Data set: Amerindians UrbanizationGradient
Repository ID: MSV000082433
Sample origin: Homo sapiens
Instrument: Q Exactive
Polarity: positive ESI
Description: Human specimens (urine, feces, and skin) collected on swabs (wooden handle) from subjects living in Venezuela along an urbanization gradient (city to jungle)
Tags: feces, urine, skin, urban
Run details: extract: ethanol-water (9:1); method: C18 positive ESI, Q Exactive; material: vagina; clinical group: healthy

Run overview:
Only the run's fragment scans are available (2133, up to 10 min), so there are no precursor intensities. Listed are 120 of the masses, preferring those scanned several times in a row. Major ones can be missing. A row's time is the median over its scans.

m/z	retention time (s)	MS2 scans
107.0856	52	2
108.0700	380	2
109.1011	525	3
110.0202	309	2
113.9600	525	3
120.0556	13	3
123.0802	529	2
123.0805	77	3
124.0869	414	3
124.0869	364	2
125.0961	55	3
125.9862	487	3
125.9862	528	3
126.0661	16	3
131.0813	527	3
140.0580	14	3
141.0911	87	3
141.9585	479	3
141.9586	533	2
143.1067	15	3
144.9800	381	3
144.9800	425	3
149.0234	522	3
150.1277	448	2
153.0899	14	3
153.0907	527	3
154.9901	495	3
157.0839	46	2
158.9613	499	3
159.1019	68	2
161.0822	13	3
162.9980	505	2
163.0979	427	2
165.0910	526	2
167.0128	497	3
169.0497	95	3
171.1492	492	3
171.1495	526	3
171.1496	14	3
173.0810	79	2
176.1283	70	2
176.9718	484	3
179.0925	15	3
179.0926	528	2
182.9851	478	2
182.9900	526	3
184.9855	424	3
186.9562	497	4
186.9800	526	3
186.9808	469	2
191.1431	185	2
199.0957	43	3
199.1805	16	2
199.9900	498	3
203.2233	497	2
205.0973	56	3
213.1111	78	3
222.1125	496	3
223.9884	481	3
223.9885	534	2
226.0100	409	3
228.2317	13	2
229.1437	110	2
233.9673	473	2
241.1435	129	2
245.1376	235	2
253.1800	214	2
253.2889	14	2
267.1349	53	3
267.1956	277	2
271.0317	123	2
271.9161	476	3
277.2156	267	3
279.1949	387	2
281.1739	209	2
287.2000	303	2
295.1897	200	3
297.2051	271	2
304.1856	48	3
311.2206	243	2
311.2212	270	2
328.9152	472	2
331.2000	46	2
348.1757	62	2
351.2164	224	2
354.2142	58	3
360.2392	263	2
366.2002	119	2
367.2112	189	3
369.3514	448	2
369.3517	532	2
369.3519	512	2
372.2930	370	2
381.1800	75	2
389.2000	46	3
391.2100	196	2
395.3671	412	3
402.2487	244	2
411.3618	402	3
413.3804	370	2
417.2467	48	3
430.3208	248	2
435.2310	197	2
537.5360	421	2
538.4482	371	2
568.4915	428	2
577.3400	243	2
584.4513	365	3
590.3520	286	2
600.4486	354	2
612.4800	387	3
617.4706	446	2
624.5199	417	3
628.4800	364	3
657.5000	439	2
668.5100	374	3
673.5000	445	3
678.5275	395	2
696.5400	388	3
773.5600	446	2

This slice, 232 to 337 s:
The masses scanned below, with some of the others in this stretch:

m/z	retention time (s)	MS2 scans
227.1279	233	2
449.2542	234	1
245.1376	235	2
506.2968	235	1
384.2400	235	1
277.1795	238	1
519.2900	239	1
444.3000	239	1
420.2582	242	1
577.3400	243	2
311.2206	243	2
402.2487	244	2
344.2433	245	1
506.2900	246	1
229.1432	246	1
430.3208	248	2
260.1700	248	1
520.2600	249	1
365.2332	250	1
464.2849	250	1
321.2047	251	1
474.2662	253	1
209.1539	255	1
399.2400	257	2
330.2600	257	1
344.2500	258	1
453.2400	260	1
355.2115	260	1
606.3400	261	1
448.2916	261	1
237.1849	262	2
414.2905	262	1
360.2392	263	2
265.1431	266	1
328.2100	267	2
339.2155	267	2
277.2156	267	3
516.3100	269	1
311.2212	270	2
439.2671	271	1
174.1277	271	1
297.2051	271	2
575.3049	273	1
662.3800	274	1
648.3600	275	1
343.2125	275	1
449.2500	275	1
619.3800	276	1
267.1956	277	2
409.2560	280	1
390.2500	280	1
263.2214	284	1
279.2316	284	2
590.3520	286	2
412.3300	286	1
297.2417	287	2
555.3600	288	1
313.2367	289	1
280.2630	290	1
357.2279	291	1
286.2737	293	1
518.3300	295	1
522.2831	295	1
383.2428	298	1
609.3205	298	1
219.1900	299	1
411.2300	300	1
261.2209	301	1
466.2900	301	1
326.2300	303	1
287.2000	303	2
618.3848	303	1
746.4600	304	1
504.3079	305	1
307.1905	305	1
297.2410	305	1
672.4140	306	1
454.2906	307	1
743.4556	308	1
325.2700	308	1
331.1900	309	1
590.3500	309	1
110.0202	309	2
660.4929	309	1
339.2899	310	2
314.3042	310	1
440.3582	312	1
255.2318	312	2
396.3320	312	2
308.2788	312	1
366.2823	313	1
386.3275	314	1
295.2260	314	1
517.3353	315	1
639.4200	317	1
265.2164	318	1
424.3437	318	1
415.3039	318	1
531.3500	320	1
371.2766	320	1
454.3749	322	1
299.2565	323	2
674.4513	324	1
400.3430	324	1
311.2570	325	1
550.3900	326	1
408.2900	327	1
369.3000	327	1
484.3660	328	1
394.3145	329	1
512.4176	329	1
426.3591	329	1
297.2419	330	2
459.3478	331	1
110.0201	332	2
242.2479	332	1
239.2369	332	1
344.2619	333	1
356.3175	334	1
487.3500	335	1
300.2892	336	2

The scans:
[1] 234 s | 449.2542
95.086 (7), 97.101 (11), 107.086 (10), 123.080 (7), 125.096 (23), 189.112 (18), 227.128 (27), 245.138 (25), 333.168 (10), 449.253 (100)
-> [M+H-H2O]+ of C25H38O8; probably Androsterone glucuronide, CC12CCC3C(CCC4CC(OC5OC(C(=O)O)C(O)C(O)C5O)CCC43C)C1CCC2=O or a near isomer. This scan alone may not settle the call.
Possible structures for C25H38O8 [M+H-H2O]+ (probability):
  Androsterone glucuronide, CC12CCC3C(CCC4CC(OC5OC(C(=O)O)C(O)C(O)C5O)CCC43C)C1CCC2=O 0.47
  CC12CCC3C(CCC4CC(OC(=O)C(O)C(O)C(O)C(O)C=O)CCC43C)C1CCC2=O 0.04
  5alpha-dihydrotestosterone 17-O-(beta-glucuronate), CC12CCC(=O)CC1CCC1C2CCC2(C)C(OC3OC(C(=O)O)C(O)C(O)C3O)CCC12 0.04
  other 0.45
Peak assignments:
  m/z 449.253 precursor
  m/z 245.138 C12H21O5+
  m/z 227.128 C12H19O4+
  m/z 189.112 C9H17O4+
  m/z 107.086 C8H11+
  m/z 97.101 C7H13+
  m/z 95.086 C7H11+

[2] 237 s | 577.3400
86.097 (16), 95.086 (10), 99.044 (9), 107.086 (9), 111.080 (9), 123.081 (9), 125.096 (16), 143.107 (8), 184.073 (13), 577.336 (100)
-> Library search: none. Ranked ion formulas (unconfirmed): C31H50N2O6P+ 0.10. Small ions: 143.107 C8H15O2+, 107.086 C8H11+, 95.086 C7H11+, 86.097 C5H12N+.

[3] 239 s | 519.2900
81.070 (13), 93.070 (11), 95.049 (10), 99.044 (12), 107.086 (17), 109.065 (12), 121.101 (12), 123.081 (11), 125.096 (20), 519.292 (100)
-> Ion formula probably C27H44NaO8+. This ion alone may not settle the call.
Peak assignments:
  m/z 519.292 precursor
  m/z 109.065 C7H9O+
  m/z 107.086 C8H11+
  m/z 99.044 C5H7O2+
  m/z 95.049 C6H7O+
  m/z 93.070 C7H9+
  m/z 81.070 C6H9+

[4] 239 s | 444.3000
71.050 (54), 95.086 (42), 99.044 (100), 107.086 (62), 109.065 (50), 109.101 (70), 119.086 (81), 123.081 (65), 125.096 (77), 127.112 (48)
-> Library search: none. Formula: undetermined. Small ions: 119.086 C9H11+, 109.101 C8H13+, 107.086 C8H11+, 95.086 C7H11+, 71.050 C4H7O+.

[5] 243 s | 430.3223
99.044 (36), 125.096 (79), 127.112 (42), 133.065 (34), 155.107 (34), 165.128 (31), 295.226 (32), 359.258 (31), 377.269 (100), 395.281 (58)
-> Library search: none. Formula: undetermined.

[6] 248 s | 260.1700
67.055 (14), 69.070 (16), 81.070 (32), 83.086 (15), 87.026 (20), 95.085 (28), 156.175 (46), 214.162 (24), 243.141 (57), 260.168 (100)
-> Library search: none. Formula: undetermined. Small ions: 156.175 C10H22N+, 81.070 C6H9+, 69.070 C5H9+, 67.055 C5H7+.

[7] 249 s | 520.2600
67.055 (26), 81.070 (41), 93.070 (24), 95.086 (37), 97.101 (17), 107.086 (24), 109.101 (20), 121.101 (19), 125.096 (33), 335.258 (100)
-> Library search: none. Formula: undetermined. Small ions: 109.101 C8H13+, 107.086 C8H11+, 97.101 C7H13+, 95.086 C7H11+, 93.070 C7H9+, 81.070 C6H9+, 67.055 C5H7+.

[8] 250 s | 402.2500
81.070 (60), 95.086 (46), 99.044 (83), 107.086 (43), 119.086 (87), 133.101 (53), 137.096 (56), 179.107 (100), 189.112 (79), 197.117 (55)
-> Ion C20H36NO7+, likely [M+NH4]+ of C20H32O7; structure open.
Peak assignments:
  m/z 197.117 C11H17O3+
  m/z 189.112 C9H17O4+
  m/z 179.107 C11H15O2+
  m/z 137.096 C9H13O+
  m/z 119.086 C9H11+
  m/z 107.086 C8H11+
  m/z 99.044 C5H7O2+
  m/z 95.086 C7H11+
  m/z 81.070 C6H9+

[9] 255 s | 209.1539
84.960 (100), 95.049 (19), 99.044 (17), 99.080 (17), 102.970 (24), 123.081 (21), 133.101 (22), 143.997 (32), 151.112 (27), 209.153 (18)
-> Ion C13H21O2+, likely [M+H]+ of C13H20O2; structure open.
Possible structures for C13H20O2 [M+H]+ (probability):
  CC(=O)C=CC12OC1(C)CCCC2(C)C 0.10
  CC(=O)C=CC1C(C)=CC(O)CC1(C)C 0.06
  other 0.84
Peak assignments:
  m/z 209.153 precursor
  m/z 151.112 C10H15O+
  m/z 99.080 C6H11O+
  m/z 99.044 C5H7O2+
  m/z 95.049 C6H7O+

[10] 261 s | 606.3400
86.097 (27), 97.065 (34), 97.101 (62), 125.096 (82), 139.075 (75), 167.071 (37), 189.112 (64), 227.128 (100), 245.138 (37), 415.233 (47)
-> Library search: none. Ranked ion formulas (unconfirmed): C29H53NO10P+ 0.41. Small ions: 97.101 C7H13+, 86.097 C5H12N+. Commonly read as 86.097 (leucine or isoleucine immonium), though other structures fit.

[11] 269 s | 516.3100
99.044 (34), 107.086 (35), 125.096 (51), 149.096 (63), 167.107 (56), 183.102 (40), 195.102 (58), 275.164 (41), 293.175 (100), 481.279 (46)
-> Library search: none. Ranked ion formulas (unconfirmed): C33H42NO4+ 0.55. Assuming C33H42NO4+: fragments: 293.175 C17H25O4+, 275.164 C17H23O3+, 195.102 C11H15O3+, 183.102 C10H15O3+, 167.107 C10H15O2+, 149.096 C10H13O+, 107.086 C8H11+, 99.044 C5H7O2+.

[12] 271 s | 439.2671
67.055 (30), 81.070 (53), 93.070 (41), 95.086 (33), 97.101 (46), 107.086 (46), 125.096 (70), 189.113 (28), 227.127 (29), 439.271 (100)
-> Ion formula probably C24H39O7+.
Peak assignments:
  m/z 439.271 precursor
  m/z 227.127 C12H19O4+
  m/z 189.113 C9H17O4+
  m/z 107.086 C8H11+
  m/z 97.101 C7H13+
  m/z 95.086 C7H11+
  m/z 93.070 C7H9+
  m/z 81.070 C6H9+
  m/z 67.055 C5H7+

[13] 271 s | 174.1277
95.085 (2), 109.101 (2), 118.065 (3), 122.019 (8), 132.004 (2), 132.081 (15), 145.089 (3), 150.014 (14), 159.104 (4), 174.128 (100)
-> [M+H]+ of C12H15N, probably 2,2,4-Trimethyl-1,2-dihydroquinoline, CC1=CC(C)(C)Nc2ccccc21.
Possible structures for C12H15N [M+H]+ (probability):
  2,2,4-Trimethyl-1,2-dihydroquinoline, CC1=CC(C)(C)Nc2ccccc21 0.77
  2,2,3-trimethyl-1H-quinoline, CC1=Cc2ccccc2NC1(C)C 0.03
  other 0.20
Peak assignments:
  m/z 174.128 precursor
  m/z 159.104 C11H13N+•
  m/z 145.089 C10H11N+•
  m/z 132.081 C9H10N+
  m/z 118.065 C8H8N+
  m/z 109.101 C8H13+
  m/z 95.085 C7H11+

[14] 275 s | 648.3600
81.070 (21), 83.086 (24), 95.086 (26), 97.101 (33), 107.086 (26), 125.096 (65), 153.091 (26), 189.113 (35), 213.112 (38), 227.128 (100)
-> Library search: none. Ranked ion formulas (unconfirmed): C31H54NO13+ 0.45. Small ions: 107.086 C8H11+, 97.101 C7H13+, 95.086 C7H11+, 83.086 C6H11+, 81.070 C6H9+.

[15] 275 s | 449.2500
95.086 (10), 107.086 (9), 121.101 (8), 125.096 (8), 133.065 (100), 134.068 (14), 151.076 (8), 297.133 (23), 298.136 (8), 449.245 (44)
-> Ion formula probably C23H38NaO7+. This ion alone may not settle the call.
Peak assignments:
  m/z 297.133 C15H21O6+
  m/z 151.076 C9H11O2+
  m/z 133.065 C9H9O+
  m/z 107.086 C8H11+
  m/z 95.086 C7H11+

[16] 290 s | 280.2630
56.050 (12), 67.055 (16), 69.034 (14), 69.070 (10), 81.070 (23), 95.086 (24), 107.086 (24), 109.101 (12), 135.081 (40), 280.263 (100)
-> Tentatively the lipid SPB 18:2;O2 (C18H35NO2, [M+H-H2O]+).
Peak assignments:
  m/z 280.263 precursor
  m/z 135.081 C9H11O+
  m/z 109.101 C8H13+
  m/z 107.086 C8H11+
  m/z 95.086 C7H11+
  m/z 81.070 C6H9+
  m/z 69.070 C5H9+
  m/z 69.034 C4H5O+
  m/z 67.055 C5H7+
  m/z 56.050 C3H6N+

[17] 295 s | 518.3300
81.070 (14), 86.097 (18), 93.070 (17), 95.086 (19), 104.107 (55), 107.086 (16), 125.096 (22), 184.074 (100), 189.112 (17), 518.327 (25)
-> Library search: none. Ranked ion formulas (unconfirmed): C30H48NO4S+ 0.39. Small ions: 107.086 C8H11+, 104.107 C5H14NO+, 95.086 C7H11+, 93.070 C7H9+, 86.097 C5H12N+, 81.070 C6H9+. Commonly read as 104.107 (choline), though other structures fit.

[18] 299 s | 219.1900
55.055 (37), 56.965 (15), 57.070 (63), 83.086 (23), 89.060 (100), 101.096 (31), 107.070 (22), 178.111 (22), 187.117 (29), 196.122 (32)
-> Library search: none. Formula: undetermined. Small ions: 57.070 C4H9+.

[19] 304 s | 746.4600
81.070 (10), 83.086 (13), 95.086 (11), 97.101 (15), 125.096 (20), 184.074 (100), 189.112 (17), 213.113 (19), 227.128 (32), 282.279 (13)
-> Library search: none. Ranked ion formulas (unconfirmed): C38H69NO11P+ 0.15. Small ions: 97.101 C7H13+, 95.086 C7H11+, 83.086 C6H11+, 81.070 C6H9+.

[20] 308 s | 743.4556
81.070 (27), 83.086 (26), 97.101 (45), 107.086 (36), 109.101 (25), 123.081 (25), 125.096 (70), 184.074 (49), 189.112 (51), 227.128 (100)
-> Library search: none. Ranked ion formulas (unconfirmed): C39H67O13+ 0.44. Small ions: 109.101 C8H13+, 107.086 C8H11+, 97.101 C7H13+, 83.086 C6H11+, 81.070 C6H9+.

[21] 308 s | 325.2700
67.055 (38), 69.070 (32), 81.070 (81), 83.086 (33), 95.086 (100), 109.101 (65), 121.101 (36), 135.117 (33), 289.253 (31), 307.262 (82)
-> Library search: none. Formula: undetermined. Small ions: 109.101 C8H13+, 95.086 C7H11+, 83.086 C6H11+, 81.070 C6H9+, 69.070 C5H9+, 67.055 C5H7+.

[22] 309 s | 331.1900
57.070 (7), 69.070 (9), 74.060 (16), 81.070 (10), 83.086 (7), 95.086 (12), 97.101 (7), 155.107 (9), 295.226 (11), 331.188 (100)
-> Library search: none. Formula: undetermined. Small ions: 97.101 C7H13+, 95.086 C7H11+, 83.086 C6H11+, 81.070 C6H9+, 74.060 C3H8NO+, 69.070 C5H9+, 57.070 C4H9+.

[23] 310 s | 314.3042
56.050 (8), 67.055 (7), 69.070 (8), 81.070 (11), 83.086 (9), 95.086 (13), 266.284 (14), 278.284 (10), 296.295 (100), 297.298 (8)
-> Probably SPB 19:1;O2, C19H39NO2, as [M+H]+.
Peak assignments:
  m/z 296.295 C19H38NO+
  m/z 278.284 C19H36N+
  m/z 266.284 C18H36N+
  m/z 95.086 C7H11+
  m/z 83.086 C6H11+
  m/z 81.070 C6H9+
  m/z 69.070 C5H9+
  m/z 67.055 C5H7+
  m/z 56.050 C3H6N+

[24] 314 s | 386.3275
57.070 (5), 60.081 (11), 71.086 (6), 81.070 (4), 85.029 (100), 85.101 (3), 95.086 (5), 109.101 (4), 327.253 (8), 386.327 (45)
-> acylcarnitine; CAR 15:0; C22H43NO4; [M+H]+.
Peak assignments:
  m/z 386.327 precursor
  m/z 327.253 C19H35O4+
  m/z 95.086 C7H11+
  m/z 85.029 C4H5O2+
  m/z 81.070 C6H9+
  m/z 71.086 C5H11+
  m/z 60.081 C3H10N+
  m/z 57.070 C4H9+

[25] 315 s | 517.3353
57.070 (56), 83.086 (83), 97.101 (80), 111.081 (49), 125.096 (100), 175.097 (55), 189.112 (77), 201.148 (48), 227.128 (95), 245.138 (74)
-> Ion formula probably C27H49O9+.
Peak assignments:
  m/z 245.138 C12H21O5+
  m/z 227.128 C12H19O4+
  m/z 201.148 C11H21O3+
  m/z 189.112 C9H17O4+
  m/z 175.097 C8H15O4+
  m/z 111.081 C7H11O+
  m/z 97.101 C7H13+
  m/z 83.086 C6H11+
  m/z 57.070 C4H9+

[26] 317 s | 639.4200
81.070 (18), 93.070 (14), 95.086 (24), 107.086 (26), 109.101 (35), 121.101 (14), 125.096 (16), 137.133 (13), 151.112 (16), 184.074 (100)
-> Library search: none. Formula: undetermined. Small ions: 151.112 C10H15O+, 137.133 C10H17+, 109.101 C8H13+, 107.086 C8H11+, 95.086 C7H11+, 93.070 C7H9+, 81.070 C6H9+.

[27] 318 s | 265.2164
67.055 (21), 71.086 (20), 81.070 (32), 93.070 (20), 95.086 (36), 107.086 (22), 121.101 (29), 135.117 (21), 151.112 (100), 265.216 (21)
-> Ion formula C17H29O2+; adduct and structure open.
Peak assignments:
  m/z 265.216 precursor
  m/z 151.112 C10H15O+
  m/z 135.117 C10H15+
  m/z 107.086 C8H11+
  m/z 95.086 C7H11+
  m/z 93.070 C7H9+
  m/z 81.070 C6H9+
  m/z 71.086 C5H11+
  m/z 67.055 C5H7+

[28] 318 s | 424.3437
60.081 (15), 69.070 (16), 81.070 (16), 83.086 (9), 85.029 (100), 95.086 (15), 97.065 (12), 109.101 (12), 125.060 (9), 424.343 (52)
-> Ion formula C25H46NO4+; adduct and structure open.
Peak assignments:
  m/z 424.343 precursor
  m/z 125.060 C7H9O2+
  m/z 109.101 C8H13+
  m/z 97.065 C6H9O+
  m/z 95.086 C7H11+
  m/z 85.029 C4H5O2+
  m/z 83.086 C6H11+
  m/z 81.070 C6H9+
  m/z 69.070 C5H9+
  m/z 60.081 C3H10N+

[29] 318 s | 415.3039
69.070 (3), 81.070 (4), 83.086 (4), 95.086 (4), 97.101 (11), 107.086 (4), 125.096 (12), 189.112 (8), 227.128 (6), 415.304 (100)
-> Level 4: C23H42O6 | [M+H]+.
Peak assignments:
  m/z 415.304 precursor
  m/z 227.128 C12H19O4+
  m/z 189.112 C9H17O4+
  m/z 107.086 C8H11+
  m/z 97.101 C7H13+
  m/z 95.086 C7H11+
  m/z 83.086 C6H11+
  m/z 81.070 C6H9+
  m/z 69.070 C5H9+

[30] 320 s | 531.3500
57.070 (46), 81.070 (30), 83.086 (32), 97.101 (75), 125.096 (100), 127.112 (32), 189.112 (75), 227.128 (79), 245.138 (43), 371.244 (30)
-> Ion formula probably C28H51O9+.
Peak assignments:
  m/z 371.244 C20H35O6+
  m/z 245.138 C12H21O5+
  m/z 227.128 C12H19O4+
  m/z 189.112 C9H17O4+
  m/z 127.112 C8H15O+
  m/z 97.101 C7H13+
  m/z 83.086 C6H11+
  m/z 81.070 C6H9+
  m/z 57.070 C4H9+

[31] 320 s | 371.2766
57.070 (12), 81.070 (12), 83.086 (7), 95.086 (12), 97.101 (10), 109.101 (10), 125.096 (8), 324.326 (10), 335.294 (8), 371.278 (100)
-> Ion C19H40NaO5+, likely [M+Na]+ of C19H40O5; structure open. Class: Organooxygen compounds. This ion alone may not settle the call.
Peak assignments:
  m/z 371.278 precursor
  m/z 109.101 C8H13+
  m/z 97.101 C7H13+
  m/z 95.086 C7H11+
  m/z 83.086 C6H11+
  m/z 81.070 C6H9+
  m/z 57.070 C4H9+

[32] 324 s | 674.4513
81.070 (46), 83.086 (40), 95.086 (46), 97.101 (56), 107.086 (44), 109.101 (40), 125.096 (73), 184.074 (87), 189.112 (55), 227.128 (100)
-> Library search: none. Ranked ion formulas (unconfirmed): C39H65NO6P+ 0.12. Small ions: 109.101 C8H13+, 107.086 C8H11+, 97.101 C7H13+, 95.086 C7H11+, 83.086 C6H11+, 81.070 C6H9+.

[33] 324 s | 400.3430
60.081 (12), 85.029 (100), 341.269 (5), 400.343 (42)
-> Ion formula C23H46NO4+; adduct and structure open. Class: Fatty Acyls.
Peak assignments:
  m/z 400.343 precursor
  m/z 341.269 C20H37O4+
  m/z 85.029 C4H5O2+
  m/z 60.081 C3H10N+

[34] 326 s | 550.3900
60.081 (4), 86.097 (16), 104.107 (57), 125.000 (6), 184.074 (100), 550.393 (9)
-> Ion formula C28H57NO7P+; adduct and structure open.
Peak assignments:
  m/z 550.393 precursor
  m/z 184.074 C5H15NO4P+
  m/z 125.000 C2H6O4P+
  m/z 104.107 C5H14NO+
  m/z 86.097 C5H12N+
  m/z 60.081 C3H10N+

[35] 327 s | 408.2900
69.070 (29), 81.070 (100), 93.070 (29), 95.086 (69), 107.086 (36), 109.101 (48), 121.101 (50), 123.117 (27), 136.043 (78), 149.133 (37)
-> Ion C24H42NO2S+, likely [M+H]+ of C24H41NO2S; structure open. Class: Prenol lipids.
Possible structures for C24H41NO2S [M+H]+ (probability):
  COC(=O)C(N)CSCC=C(C)CCC=C(C)CCC=C(C)CCC=C(C)C 0.37
  COC(=O)C(CS)NCC=C(C)CCC=C(C)CCC=C(C)CCC=C(C)C 0.04
  COC(=O)C(N)CSC(C=C(C)CCC=C(C)C)CC=C(C)CCC=C(C)C 0.03
  other 0.56
Peak assignments:
  m/z 149.133 C11H17+
  m/z 136.043 C4H10NO2S+
  m/z 123.117 C9H15+
  m/z 109.101 C8H13+
  m/z 107.086 C8H11+
  m/z 95.086 C7H11+
  m/z 93.070 C7H9+
  m/z 81.070 C6H9+
  m/z 69.070 C5H9+

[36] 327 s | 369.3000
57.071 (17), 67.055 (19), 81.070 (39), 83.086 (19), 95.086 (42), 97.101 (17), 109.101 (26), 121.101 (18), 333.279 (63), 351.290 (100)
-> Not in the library, but it fragments like FA 18:2 offset by +88.0524 = +C4H8O2. Formula C22H40O4, [M+H]+. The scaffold is a hypothesis.
Peak assignments:
  m/z 351.290 C22H39O3+
  m/z 333.279 C22H37O2+
  m/z 109.101 C8H13+
  m/z 97.101 C7H13+
  m/z 95.086 C7H11+
  m/z 83.086 C6H11+
  m/z 81.070 C6H9+
  m/z 67.055 C5H7+

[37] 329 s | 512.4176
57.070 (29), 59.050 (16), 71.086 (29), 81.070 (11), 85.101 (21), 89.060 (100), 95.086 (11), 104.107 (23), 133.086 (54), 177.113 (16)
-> Ion formula C26H58NO8+; adduct and structure open.
Peak assignments:
  m/z 177.113 C8H17O4+
  m/z 95.086 C7H11+
  m/z 89.060 C4H9O2+
  m/z 85.101 C6H13+
  m/z 81.070 C6H9+
  m/z 71.086 C5H11+
  m/z 59.050 C3H7O+
  m/z 57.070 C4H9+

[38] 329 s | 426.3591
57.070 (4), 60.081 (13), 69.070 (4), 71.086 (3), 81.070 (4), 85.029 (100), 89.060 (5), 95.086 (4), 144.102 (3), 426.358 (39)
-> Ion formula C25H48NO4+; adduct and structure open.
Peak assignments:
  m/z 426.358 precursor
  m/z 95.086 C7H11+
  m/z 85.029 C4H5O2+
  m/z 60.081 C3H10N+

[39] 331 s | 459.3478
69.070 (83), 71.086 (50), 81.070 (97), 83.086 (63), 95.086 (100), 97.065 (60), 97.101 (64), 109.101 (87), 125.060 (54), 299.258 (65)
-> Formula only (level 4): C29H46O4, [M+H]+.
Peak assignments:
  m/z 299.258 C18H35O3+
  m/z 125.060 C7H9O2+
  m/z 109.101 C8H13+
  m/z 97.101 C7H13+
  m/z 97.065 C6H9O+
  m/z 95.086 C7H11+
  m/z 83.086 C6H11+
  m/z 81.070 C6H9+
  m/z 71.086 C5H11+
  m/z 69.070 C5H9+

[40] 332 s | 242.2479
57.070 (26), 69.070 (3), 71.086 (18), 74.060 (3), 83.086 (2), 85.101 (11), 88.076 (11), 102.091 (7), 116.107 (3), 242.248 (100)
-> Ion formula C15H32NO+; adduct and structure open. Class: Fatty Acyls.
Peak assignments:
  m/z 242.248 precursor
  m/z 116.107 C6H14NO+
  m/z 102.091 C5H12NO+
  m/z 88.076 C4H10NO+
  m/z 85.101 C6H13+
  m/z 83.086 C6H11+
  m/z 74.060 C3H8NO+
  m/z 71.086 C5H11+
  m/z 69.070 C5H9+
  m/z 57.070 C4H9+

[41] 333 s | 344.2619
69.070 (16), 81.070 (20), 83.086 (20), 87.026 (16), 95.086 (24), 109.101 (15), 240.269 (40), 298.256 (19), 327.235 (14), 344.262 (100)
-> Ion C19H38NO2S+, likely [M+H]+ of C19H37NO2S; structure open.
Possible structures for C19H37NO2S [M+H]+ (probability):
  CCCCCCCCCCCCCCCC1NC(C(=O)O)CS1 (in silico) 0.21
  other 0.79
Peak assignments:
  m/z 344.262 precursor
  m/z 327.235 C19H35O2S+
  m/z 298.256 C18H36NS+
  m/z 240.269 C16H34N+
  m/z 109.101 C8H13+
  m/z 95.086 C7H11+
  m/z 87.026 C4H7S+
  m/z 83.086 C6H11+
  m/z 81.070 C6H9+
  m/z 69.070 C5H9+

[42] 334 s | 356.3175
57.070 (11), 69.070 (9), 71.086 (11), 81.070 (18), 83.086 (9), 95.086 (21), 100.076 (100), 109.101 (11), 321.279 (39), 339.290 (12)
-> The ion is best explained as C21H42NO3+.
Peak assignments:
  m/z 339.290 C21H39O3+
  m/z 321.279 C21H37O2+
  m/z 109.101 C8H13+
  m/z 100.076 C5H10NO+
  m/z 95.086 C7H11+
  m/z 83.086 C6H11+
  m/z 81.070 C6H9+
  m/z 71.086 C5H11+
  m/z 69.070 C5H9+
  m/z 57.070 C4H9+

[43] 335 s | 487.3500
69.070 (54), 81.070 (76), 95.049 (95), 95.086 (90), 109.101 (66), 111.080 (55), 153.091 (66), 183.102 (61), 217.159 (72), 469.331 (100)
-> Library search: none. Formula: undetermined. Small ions: 109.101 C8H13+, 95.086 C7H11+, 81.070 C6H9+, 69.070 C5H9+.

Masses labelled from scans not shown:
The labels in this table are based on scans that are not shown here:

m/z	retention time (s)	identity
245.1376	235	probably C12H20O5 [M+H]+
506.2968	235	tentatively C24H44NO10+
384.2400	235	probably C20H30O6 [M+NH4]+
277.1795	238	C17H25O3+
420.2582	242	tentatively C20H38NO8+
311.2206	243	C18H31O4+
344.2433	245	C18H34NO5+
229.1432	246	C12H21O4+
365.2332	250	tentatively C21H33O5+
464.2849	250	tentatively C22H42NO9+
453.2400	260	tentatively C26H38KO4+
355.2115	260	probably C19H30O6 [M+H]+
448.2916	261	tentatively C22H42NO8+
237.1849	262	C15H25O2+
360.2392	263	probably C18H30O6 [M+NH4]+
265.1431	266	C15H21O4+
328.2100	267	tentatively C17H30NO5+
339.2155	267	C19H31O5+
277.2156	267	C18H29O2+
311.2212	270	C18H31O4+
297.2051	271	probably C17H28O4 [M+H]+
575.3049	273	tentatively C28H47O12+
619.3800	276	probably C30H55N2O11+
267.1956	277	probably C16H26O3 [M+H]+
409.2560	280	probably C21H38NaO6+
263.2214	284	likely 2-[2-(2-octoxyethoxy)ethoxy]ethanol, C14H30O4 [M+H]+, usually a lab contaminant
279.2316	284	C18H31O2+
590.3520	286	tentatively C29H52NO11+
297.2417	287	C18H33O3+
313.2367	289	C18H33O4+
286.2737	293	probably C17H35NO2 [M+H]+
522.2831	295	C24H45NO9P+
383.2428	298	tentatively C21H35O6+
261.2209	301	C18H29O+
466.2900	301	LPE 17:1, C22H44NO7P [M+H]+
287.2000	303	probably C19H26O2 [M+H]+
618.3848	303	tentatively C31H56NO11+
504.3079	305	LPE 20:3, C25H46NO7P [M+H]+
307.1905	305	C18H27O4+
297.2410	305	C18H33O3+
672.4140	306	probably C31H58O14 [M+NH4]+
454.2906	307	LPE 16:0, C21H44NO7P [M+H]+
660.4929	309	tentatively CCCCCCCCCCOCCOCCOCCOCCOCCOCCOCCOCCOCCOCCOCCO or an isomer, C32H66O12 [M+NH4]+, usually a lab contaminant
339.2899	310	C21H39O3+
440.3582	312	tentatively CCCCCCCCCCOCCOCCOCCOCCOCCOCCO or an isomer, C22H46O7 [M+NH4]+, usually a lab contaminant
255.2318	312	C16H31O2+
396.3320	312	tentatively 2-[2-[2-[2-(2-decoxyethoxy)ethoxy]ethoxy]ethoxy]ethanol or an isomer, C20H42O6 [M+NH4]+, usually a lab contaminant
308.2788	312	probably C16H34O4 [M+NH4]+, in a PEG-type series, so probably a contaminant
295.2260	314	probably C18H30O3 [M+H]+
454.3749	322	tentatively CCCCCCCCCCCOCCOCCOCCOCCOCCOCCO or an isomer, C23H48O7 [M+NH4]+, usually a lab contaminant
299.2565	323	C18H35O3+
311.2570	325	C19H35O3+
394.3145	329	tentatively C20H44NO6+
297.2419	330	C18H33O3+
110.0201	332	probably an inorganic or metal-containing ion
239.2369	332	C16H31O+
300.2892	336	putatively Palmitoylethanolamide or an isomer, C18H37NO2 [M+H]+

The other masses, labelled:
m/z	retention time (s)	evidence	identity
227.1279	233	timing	probably [M+H-H2O]+ of the molecule that gives 245.1376 (C12H20O5)
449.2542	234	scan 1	likely Androsterone glucuronide or an isomer, C25H38O8 [M+H-H2O]+
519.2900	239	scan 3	tentatively C27H44NaO8+
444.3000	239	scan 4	unassigned
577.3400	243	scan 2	unassigned
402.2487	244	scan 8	probably C20H32O7 [M+NH4]+
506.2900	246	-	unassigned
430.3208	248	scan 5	unassigned
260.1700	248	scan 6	unassigned
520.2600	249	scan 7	unassigned
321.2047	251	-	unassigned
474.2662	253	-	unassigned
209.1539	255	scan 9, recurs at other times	probably C13H20O2 [M+H]+ (perhaps background, or a peak's tail)
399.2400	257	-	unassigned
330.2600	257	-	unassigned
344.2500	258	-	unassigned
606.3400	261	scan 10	unassigned
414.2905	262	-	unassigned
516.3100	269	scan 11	unassigned
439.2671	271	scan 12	tentatively C24H39O7+
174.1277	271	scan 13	likely 2,2,4-Trimethyl-1,2-dihydroquinoline, C12H15N [M+H]+, usually a lab contaminant
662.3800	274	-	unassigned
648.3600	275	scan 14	unassigned
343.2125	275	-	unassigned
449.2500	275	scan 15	tentatively C23H38NaO7+
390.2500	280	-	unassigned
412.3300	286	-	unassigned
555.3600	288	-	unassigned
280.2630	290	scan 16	tentatively SPB 18:2;O2, C18H35NO2 [M+H-H2O]+
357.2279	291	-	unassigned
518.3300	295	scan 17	unassigned
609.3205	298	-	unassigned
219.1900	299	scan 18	unassigned
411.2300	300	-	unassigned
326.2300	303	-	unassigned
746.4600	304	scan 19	unassigned
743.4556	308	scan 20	unassigned
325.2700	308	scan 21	unassigned
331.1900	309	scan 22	unassigned
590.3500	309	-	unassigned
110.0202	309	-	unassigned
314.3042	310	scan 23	likely SPB 19:1;O2, C19H39NO2 [M+H]+
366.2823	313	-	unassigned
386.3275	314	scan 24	CAR 15:0, C22H43NO4 [M+H]+
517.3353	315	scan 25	tentatively C27H49O9+
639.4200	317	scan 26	unassigned
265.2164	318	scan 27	C17H29O2+
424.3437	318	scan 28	C25H46NO4+
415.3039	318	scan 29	probably C23H42O6 [M+H]+
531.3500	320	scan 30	tentatively C28H51O9+
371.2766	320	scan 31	probably C19H40O5 [M+Na]+
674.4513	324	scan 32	unassigned
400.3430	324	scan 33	C23H46NO4+
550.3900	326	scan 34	C28H57NO7P+
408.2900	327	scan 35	probably C24H41NO2S [M+H]+
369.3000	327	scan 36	probably C22H40O4 [M+H]+
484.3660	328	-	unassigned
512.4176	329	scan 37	C26H58NO8+
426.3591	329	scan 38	C25H48NO4+
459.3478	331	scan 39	probably C29H46O4 [M+H]+
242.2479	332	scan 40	C15H32NO+
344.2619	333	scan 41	probably C19H37NO2S [M+H]+
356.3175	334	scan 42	C21H42NO3+
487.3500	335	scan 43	unassigned

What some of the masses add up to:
- At 235 s, 2 masses probably come from one molecule, C12H20O5: 245.1376 [M+H]+ and 227.1279 [M+H-H2O]+.